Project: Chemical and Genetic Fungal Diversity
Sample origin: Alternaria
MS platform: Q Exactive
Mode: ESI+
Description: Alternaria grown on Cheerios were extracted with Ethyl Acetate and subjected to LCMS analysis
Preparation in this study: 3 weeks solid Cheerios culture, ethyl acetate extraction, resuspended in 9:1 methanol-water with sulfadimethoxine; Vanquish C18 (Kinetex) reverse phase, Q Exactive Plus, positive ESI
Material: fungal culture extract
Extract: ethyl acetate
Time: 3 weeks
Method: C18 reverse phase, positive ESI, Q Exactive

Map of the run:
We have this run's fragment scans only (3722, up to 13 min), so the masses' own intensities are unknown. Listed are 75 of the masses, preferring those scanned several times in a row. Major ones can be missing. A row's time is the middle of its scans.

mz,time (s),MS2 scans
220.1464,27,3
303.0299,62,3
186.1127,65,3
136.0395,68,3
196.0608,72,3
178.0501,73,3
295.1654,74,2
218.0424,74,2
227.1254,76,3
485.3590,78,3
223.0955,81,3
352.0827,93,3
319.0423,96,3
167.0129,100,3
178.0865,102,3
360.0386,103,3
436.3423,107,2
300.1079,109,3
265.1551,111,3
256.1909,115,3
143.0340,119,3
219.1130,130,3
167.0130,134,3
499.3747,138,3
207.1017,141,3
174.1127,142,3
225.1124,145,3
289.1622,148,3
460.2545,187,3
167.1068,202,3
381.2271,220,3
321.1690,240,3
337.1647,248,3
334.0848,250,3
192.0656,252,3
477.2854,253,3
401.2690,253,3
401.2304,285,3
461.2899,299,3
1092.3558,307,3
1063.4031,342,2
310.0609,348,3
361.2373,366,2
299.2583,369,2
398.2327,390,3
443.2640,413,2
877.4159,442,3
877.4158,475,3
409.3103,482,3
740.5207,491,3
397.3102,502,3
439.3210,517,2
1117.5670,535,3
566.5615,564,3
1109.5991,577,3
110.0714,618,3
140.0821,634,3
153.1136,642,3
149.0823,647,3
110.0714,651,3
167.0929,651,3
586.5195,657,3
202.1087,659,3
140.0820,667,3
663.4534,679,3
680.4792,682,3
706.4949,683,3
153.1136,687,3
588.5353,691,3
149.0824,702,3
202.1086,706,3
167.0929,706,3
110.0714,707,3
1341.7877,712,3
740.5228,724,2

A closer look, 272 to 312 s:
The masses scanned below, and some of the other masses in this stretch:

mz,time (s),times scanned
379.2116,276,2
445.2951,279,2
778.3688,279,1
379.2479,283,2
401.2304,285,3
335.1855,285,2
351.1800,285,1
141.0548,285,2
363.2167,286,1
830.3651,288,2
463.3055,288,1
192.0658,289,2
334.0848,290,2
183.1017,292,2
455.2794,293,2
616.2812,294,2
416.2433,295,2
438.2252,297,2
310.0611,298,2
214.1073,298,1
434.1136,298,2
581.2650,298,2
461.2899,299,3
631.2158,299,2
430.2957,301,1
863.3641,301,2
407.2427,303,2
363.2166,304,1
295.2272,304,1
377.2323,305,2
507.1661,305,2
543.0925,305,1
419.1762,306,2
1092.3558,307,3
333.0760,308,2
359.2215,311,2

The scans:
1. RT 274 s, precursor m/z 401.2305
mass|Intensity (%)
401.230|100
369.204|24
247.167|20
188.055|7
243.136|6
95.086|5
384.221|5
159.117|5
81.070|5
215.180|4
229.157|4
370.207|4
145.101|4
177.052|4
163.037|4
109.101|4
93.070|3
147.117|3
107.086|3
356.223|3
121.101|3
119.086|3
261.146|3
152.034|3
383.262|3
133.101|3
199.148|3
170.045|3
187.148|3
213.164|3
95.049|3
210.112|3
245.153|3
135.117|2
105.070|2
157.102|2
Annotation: Likely formula C22H34O5 ([M+Na]+, ion C22H34NaO5+). Estimated probability 0.97.
Peaks:
401.230 C22H34NaO5+ precursor
369.204 C21H30NaO4+
261.146 C14H22NaO3+
247.167 C14H24NaO2+
243.136 C14H20NaO2+
229.157 C14H22NaO+
215.180 C16H23+
213.164 C16H21+
199.148 C15H19+
187.148 C14H19+
177.052 C8H10NaO3+
163.037 C7H8NaO3+
159.117 C12H15+
157.102 C12H13+
147.117 C11H15+
145.101 C11H13+
135.117 C10H15+
133.101 C10H13+
119.086 C9H11+
109.101 C8H13+
107.086 C8H11+
105.070 C8H9+
95.086 C7H11+
95.049 C6H7O+
93.070 C7H9+
81.070 C6H9+

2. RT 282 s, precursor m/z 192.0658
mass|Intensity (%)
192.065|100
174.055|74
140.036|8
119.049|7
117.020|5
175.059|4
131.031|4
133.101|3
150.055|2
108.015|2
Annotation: Ion formula C10H10NO3+; adduct and structure open. Estimated probability 1.00.
Peaks:
192.065 C10H10NO3+ precursor
174.055 C10H8NO2+
119.049 C8H7O+

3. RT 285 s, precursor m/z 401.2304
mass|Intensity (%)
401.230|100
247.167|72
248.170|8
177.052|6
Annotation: Likely formula C22H34O5 ([M+Na]+, ion C22H34NaO5+). Estimated probability 1.00. Likely class: Prenol lipids.
Peaks:
401.230 C22H34NaO5+ precursor
247.167 C14H24NaO2+
177.052 C8H10NaO3+
Chance of each structure for C22H34O5 [M+Na]+:
Tricycloalternarene 7b, COC1CCC2=C(CC3C(C(C)CCC(O)C(C)(C)O)=CCC3(C)O2)C1=O, p=0.09
Tricycloalternarene 7a, COC1CCC(=O)C2=C1OC1(C)CC=C(C(C)CCC(O)C(C)(C)O)C1C2, p=0.07
something else, p=0.84

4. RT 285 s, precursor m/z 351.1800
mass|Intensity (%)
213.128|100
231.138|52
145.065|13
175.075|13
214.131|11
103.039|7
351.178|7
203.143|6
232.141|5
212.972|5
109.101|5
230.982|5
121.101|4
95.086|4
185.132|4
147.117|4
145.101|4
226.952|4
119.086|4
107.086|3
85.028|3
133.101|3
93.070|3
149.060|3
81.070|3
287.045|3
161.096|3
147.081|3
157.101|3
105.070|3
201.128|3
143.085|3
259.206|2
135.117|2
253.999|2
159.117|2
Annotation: Likely formula C19H26O6 ([M+H]+, ion C19H27O6+). Estimated probability 0.96.
Peaks:
351.178 C19H27O6+ precursor
231.138 C15H19O2+
213.128 C15H17O+
203.143 C14H19O+
175.075 C11H11O2+
145.065 C10H9O+
109.101 C8H13+
103.039 C4H7O3+
95.086 C7H11+

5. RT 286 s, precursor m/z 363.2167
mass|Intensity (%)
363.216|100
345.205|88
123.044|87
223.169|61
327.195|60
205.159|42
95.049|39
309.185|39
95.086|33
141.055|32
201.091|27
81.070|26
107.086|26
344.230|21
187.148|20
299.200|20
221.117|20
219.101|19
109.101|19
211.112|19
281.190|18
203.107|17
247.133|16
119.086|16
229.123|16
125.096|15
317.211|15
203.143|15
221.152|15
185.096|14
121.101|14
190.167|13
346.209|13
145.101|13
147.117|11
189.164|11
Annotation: Ion formula C21H31O5+; adduct and structure open. Estimated probability 1.00. Likely class: Prenol lipids.
Peaks:
363.216 C21H31O5+ precursor
345.205 C21H29O4+
327.195 C21H27O3+
317.211 C20H29O3+
309.185 C21H25O2+
299.200 C20H27O2+
281.190 C20H25O+
247.133 C15H19O3+
229.123 C15H17O2+
223.169 C14H23O2+
221.117 C13H17O3+
219.101 C13H15O3+
205.159 C14H21O+
203.143 C14H19O+
203.107 C13H15O2+
201.091 C13H13O2+
189.164 C14H21+
187.148 C14H19+
185.096 C13H13O+
147.117 C11H15+
145.101 C11H13+
141.055 C7H9O3+
125.096 C8H13O+
123.044 C7H7O2+
119.086 C9H11+
109.101 C8H13+
107.086 C8H11+
95.086 C7H11+
95.049 C6H7O+
81.070 C6H9+

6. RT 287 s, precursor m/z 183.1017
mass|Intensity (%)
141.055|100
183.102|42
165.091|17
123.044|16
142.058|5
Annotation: Ion formula C10H15O3+; adduct and structure open. Estimated probability 1.00.
Peaks:
183.102 C10H15O3+ precursor
165.091 C10H13O2+
141.055 C7H9O3+
123.044 C7H7O2+

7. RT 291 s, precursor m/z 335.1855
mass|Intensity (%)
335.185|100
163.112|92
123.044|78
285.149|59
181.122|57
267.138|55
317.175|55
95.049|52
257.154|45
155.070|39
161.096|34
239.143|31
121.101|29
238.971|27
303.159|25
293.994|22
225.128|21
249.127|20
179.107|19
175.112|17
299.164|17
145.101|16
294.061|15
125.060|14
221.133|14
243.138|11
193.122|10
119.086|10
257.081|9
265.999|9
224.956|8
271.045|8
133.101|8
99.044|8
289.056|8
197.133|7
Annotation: Ion formula C19H27O5+; adduct and structure open. Estimated probability 1.00.
Peaks:
335.185 C19H27O5+ precursor
317.175 C19H25O4+
303.159 C18H23O4+
299.164 C19H23O3+
285.149 C18H21O3+
267.138 C18H19O2+
257.154 C17H21O2+
249.127 C18H17O+
243.138 C16H19O2+
239.143 C17H19O+
225.128 C16H17O+
221.133 C17H17+
197.133 C15H17+
193.122 C12H17O2+
181.122 C11H17O2+
179.107 C11H15O2+
175.112 C12H15O+
163.112 C11H15O+
161.096 C11H13O+
155.070 C8H11O3+
145.101 C11H13+
133.101 C10H13+
125.060 C7H9O2+
123.044 C7H7O2+
119.086 C9H11+
99.044 C5H7O2+
95.049 C6H7O+

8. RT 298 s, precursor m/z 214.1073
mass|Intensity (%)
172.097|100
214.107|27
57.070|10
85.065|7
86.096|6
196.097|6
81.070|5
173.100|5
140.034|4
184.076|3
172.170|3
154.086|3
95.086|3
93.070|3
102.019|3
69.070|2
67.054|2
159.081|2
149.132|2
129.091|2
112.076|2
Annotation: Ion formula C10H16NO4+; adduct and structure open. Estimated probability 1.00.
Peaks:
214.107 C10H16NO4+ precursor
196.097 C10H14NO3+
172.097 C8H14NO3+
86.096 C5H12N+
85.065 C5H9O+
81.070 C6H9+
57.070 C4H9+

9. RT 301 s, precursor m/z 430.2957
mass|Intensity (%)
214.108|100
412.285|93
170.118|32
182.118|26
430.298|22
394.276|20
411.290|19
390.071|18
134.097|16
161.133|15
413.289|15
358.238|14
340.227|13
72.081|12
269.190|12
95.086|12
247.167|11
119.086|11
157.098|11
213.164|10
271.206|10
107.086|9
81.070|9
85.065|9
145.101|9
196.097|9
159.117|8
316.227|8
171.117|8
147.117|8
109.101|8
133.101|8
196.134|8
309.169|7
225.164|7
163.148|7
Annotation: C26H39NO4, [M+H]+: CC1OC1(C)C1C=CC2CC(C)CC(C)C2C1C(=O)c1c(O)c(C(C)CC)n(C)c1O or an isomer (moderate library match).
Peaks:
430.298 C26H40NO4+ precursor
412.285 C26H38NO3+
394.276 C26H36NO2+
358.238 C22H32NO3+
340.227 C22H30NO2+
316.227 C20H30NO2+
225.164 C17H21+
214.108 C10H16NO4+
213.164 C16H21+
196.134 C11H18NO2+
196.097 C10H14NO3+
182.118 C10H16NO2+
171.117 C13H15+
170.118 C9H16NO2+
163.148 C12H19+
161.133 C12H17+
159.117 C12H15+
147.117 C11H15+
145.101 C11H13+
119.086 C9H11+
109.101 C8H13+
107.086 C8H11+
95.086 C7H11+
81.070 C6H9+

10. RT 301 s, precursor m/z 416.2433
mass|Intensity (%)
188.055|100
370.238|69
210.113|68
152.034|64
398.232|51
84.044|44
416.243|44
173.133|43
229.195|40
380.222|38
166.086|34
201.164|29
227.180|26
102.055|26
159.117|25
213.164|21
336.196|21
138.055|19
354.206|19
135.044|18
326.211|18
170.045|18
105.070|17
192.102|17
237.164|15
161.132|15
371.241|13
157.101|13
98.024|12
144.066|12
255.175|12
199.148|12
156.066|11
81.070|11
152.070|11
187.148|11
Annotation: Likely formula C24H33NO5 ([M+H]+, ion C24H34NO5+). Estimated probability 0.99.
Peaks:
416.243 C24H34NO5+ precursor
398.232 C24H32NO4+
380.222 C24H30NO3+
370.238 C23H32NO3+
354.206 C22H28NO3+
336.196 C22H26NO2+
326.211 C21H28NO2+
255.175 C18H23O+
237.164 C18H21+
229.195 C17H25+
227.180 C17H23+
213.164 C16H21+
210.113 C11H16NO3+
201.164 C15H21+
199.148 C15H19+
192.102 C11H14NO2+
188.055 C7H10NO5+
187.148 C14H19+
173.133 C13H17+
170.045 C7H8NO4+
166.086 C9H12NO2+
161.132 C12H17+
159.117 C12H15+
157.101 C12H13+
156.066 C7H10NO3+
152.070 C8H10NO2+
152.034 C7H6NO3+
144.066 C6H10NO3+
138.055 C7H8NO2+
135.044 C8H7O2+
105.070 C8H9+
102.055 C4H8NO2+
98.024 C4H4NO2+
84.044 C4H6NO+
81.070 C6H9+

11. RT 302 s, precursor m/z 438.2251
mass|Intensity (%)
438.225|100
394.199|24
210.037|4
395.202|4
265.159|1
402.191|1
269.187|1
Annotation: Elutes with scan 10, and together they fit one molecule, C24H33NO5, as [M+H]+ there and [M+Na]+ here. The ion is then C24H33NNaO5+.
Peaks:
438.225 C24H33NNaO5+ precursor
394.199 C22H29NNaO4+
210.037 C7H9NNaO5+

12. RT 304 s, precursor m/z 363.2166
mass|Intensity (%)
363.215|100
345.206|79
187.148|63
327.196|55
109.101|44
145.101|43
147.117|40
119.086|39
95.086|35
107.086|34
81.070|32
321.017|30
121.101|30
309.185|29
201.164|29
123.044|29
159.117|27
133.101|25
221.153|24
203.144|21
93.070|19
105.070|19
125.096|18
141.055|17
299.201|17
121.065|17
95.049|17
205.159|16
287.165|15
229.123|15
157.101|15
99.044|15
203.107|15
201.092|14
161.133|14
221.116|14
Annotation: Ion formula C21H31O5+; adduct and structure open. Estimated probability 1.00.
Peaks:
363.215 C21H31O5+ precursor
345.206 C21H29O4+
327.196 C21H27O3+
309.185 C21H25O2+
299.201 C20H27O2+
287.165 C18H23O3+
229.123 C15H17O2+
221.153 C14H21O2+
205.159 C14H21O+
203.144 C14H19O+
203.107 C13H15O2+
201.164 C15H21+
201.092 C13H13O2+
187.148 C14H19+
161.133 C12H17+
159.117 C12H15+
157.101 C12H13+
147.117 C11H15+
145.101 C11H13+
141.055 C7H9O3+
133.101 C10H13+
125.096 C8H13O+
123.044 C7H7O2+
121.065 C8H9O+
119.086 C9H11+
109.101 C8H13+
107.086 C8H11+
105.070 C8H9+
99.044 C5H7O2+
95.086 C7H11+
95.049 C6H7O+
93.070 C7H9+
81.070 C6H9+

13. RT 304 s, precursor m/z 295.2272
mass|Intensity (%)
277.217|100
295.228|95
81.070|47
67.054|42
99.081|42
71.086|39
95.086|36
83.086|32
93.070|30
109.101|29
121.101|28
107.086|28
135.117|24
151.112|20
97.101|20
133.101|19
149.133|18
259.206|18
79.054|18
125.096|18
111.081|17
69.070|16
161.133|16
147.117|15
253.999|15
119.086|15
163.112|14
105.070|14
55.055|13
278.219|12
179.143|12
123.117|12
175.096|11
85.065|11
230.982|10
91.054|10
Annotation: Ion formula C18H31O3+; adduct and structure open. Estimated probability 1.00.
Peaks:
295.228 C18H31O3+ precursor
277.217 C18H29O2+
259.206 C18H27O+
179.143 C12H19O+
163.112 C11H15O+
161.133 C12H17+
151.112 C10H15O+
149.133 C11H17+
147.117 C11H15+
135.117 C10H15+
133.101 C10H13+
125.096 C8H13O+
123.117 C9H15+
119.086 C9H11+
111.081 C7H11O+
109.101 C8H13+
107.086 C8H11+
105.070 C8H9+
99.081 C6H11O+
97.101 C7H13+
95.086 C7H11+
93.070 C7H9+
91.054 C7H7+
85.065 C5H9O+
83.086 C6H11+
81.070 C6H9+
79.054 C6H7+
71.086 C5H11+
69.070 C5H9+
67.054 C5H7+
55.055 C4H7+

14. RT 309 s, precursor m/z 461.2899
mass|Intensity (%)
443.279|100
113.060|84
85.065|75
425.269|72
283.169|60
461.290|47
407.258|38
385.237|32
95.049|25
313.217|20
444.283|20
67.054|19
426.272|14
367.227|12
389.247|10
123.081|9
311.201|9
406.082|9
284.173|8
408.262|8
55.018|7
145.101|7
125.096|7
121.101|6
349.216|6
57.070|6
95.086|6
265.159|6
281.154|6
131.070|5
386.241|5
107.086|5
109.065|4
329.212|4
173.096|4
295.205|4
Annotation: Ion formula C27H41O6+; adduct and structure open. Estimated probability 1.00.
Peaks:
461.290 C27H41O6+ precursor
443.279 C27H39O5+
425.269 C27H37O4+
407.258 C27H35O3+
389.247 C27H33O2+
385.237 C24H33O4+
367.227 C24H31O3+
349.216 C24H29O2+
329.212 C21H29O3+
313.217 C21H29O2+
311.201 C21H27O2+
295.205 C21H27O+
283.169 C19H23O2+
173.096 C12H13O+
145.101 C11H13+
131.070 C6H11O3+
125.096 C8H13O+
123.081 C8H11O+
113.060 C6H9O2+
109.065 C7H9O+
107.086 C8H11+
95.086 C7H11+
95.049 C6H7O+
85.065 C5H9O+
67.054 C5H7+
57.070 C4H9+
55.018 C3H3O+

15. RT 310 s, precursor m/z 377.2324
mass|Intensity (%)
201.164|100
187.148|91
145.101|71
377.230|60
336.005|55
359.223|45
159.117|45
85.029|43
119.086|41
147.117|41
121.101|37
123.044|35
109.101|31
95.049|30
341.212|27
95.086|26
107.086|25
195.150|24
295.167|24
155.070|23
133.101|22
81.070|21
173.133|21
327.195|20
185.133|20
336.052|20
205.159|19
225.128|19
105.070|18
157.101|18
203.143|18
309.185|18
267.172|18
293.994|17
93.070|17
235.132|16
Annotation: Ion formula C22H33O5+; adduct and structure open. Estimated probability 1.00.
Peaks:
377.230 C22H33O5+ precursor
359.223 C22H31O4+
341.212 C22H29O3+
327.195 C21H27O3+
309.185 C21H25O2+
235.132 C14H19O3+
205.159 C14H21O+
203.143 C14H19O+
201.164 C15H21+
187.148 C14H19+
185.133 C14H17+
173.133 C13H17+
159.117 C12H15+
157.101 C12H13+
155.070 C8H11O3+
147.117 C11H15+
145.101 C11H13+
133.101 C10H13+
123.044 C7H7O2+
119.086 C9H11+
109.101 C8H13+
107.086 C8H11+
105.070 C8H9+
95.086 C7H11+
95.049 C6H7O+
93.070 C7H9+
85.029 C4H5O2+
81.070 C6H9+

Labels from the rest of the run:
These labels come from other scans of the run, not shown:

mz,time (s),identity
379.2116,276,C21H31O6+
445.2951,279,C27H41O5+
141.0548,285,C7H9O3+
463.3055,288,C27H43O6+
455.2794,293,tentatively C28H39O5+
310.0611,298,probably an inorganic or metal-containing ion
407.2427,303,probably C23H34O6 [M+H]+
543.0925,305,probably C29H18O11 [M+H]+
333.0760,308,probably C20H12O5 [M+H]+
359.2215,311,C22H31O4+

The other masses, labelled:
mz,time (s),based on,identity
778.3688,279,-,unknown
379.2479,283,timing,probably [M+H]+ of the molecule that gives 401.2304 (C22H34O5)
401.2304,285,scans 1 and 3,probably C22H34O5 [M+Na]+
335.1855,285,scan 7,C19H27O5+
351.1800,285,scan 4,probably C19H26O6 [M+H]+
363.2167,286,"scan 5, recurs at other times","C21H31O5+ (perhaps background, or a peak's tail)"
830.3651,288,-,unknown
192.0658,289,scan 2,C10H10NO3+
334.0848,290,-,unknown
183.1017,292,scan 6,C10H15O3+
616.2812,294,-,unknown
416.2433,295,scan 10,probably C24H33NO5 [M+H]+
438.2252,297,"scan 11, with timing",probably [M+Na]+ of the molecule that gives 416.2433 (C24H33NO5)
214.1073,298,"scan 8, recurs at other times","C10H16NO4+ (perhaps background, or a peak's tail)"
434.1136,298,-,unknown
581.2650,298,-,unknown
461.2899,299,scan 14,C27H41O6+
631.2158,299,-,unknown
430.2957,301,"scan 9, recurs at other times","tentatively CCC(C)c1c(O)c(C(=O)C2C3C(C)CC(C)CC3C=CC2C2(C)OC2C)c(O)n1C or an isomer, C26H39NO4 [M+H]+ (perhaps background, or a peak's tail)"
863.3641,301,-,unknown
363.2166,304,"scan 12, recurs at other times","C21H31O5+ (perhaps background, or a peak's tail)"
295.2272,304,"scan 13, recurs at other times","C18H31O3+ (perhaps background, or a peak's tail)"
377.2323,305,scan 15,C22H33O5+
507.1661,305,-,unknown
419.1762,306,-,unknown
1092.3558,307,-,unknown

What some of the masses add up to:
- At 285 s, 2 masses probably come from one molecule, C22H34O5: 401.2304 [M+Na]+ and 379.2479 [M+H]+.
- At 295 s, 2 masses probably come from one molecule, C24H33NO5: 416.2433 [M+H]+ and 438.2252 [M+Na]+.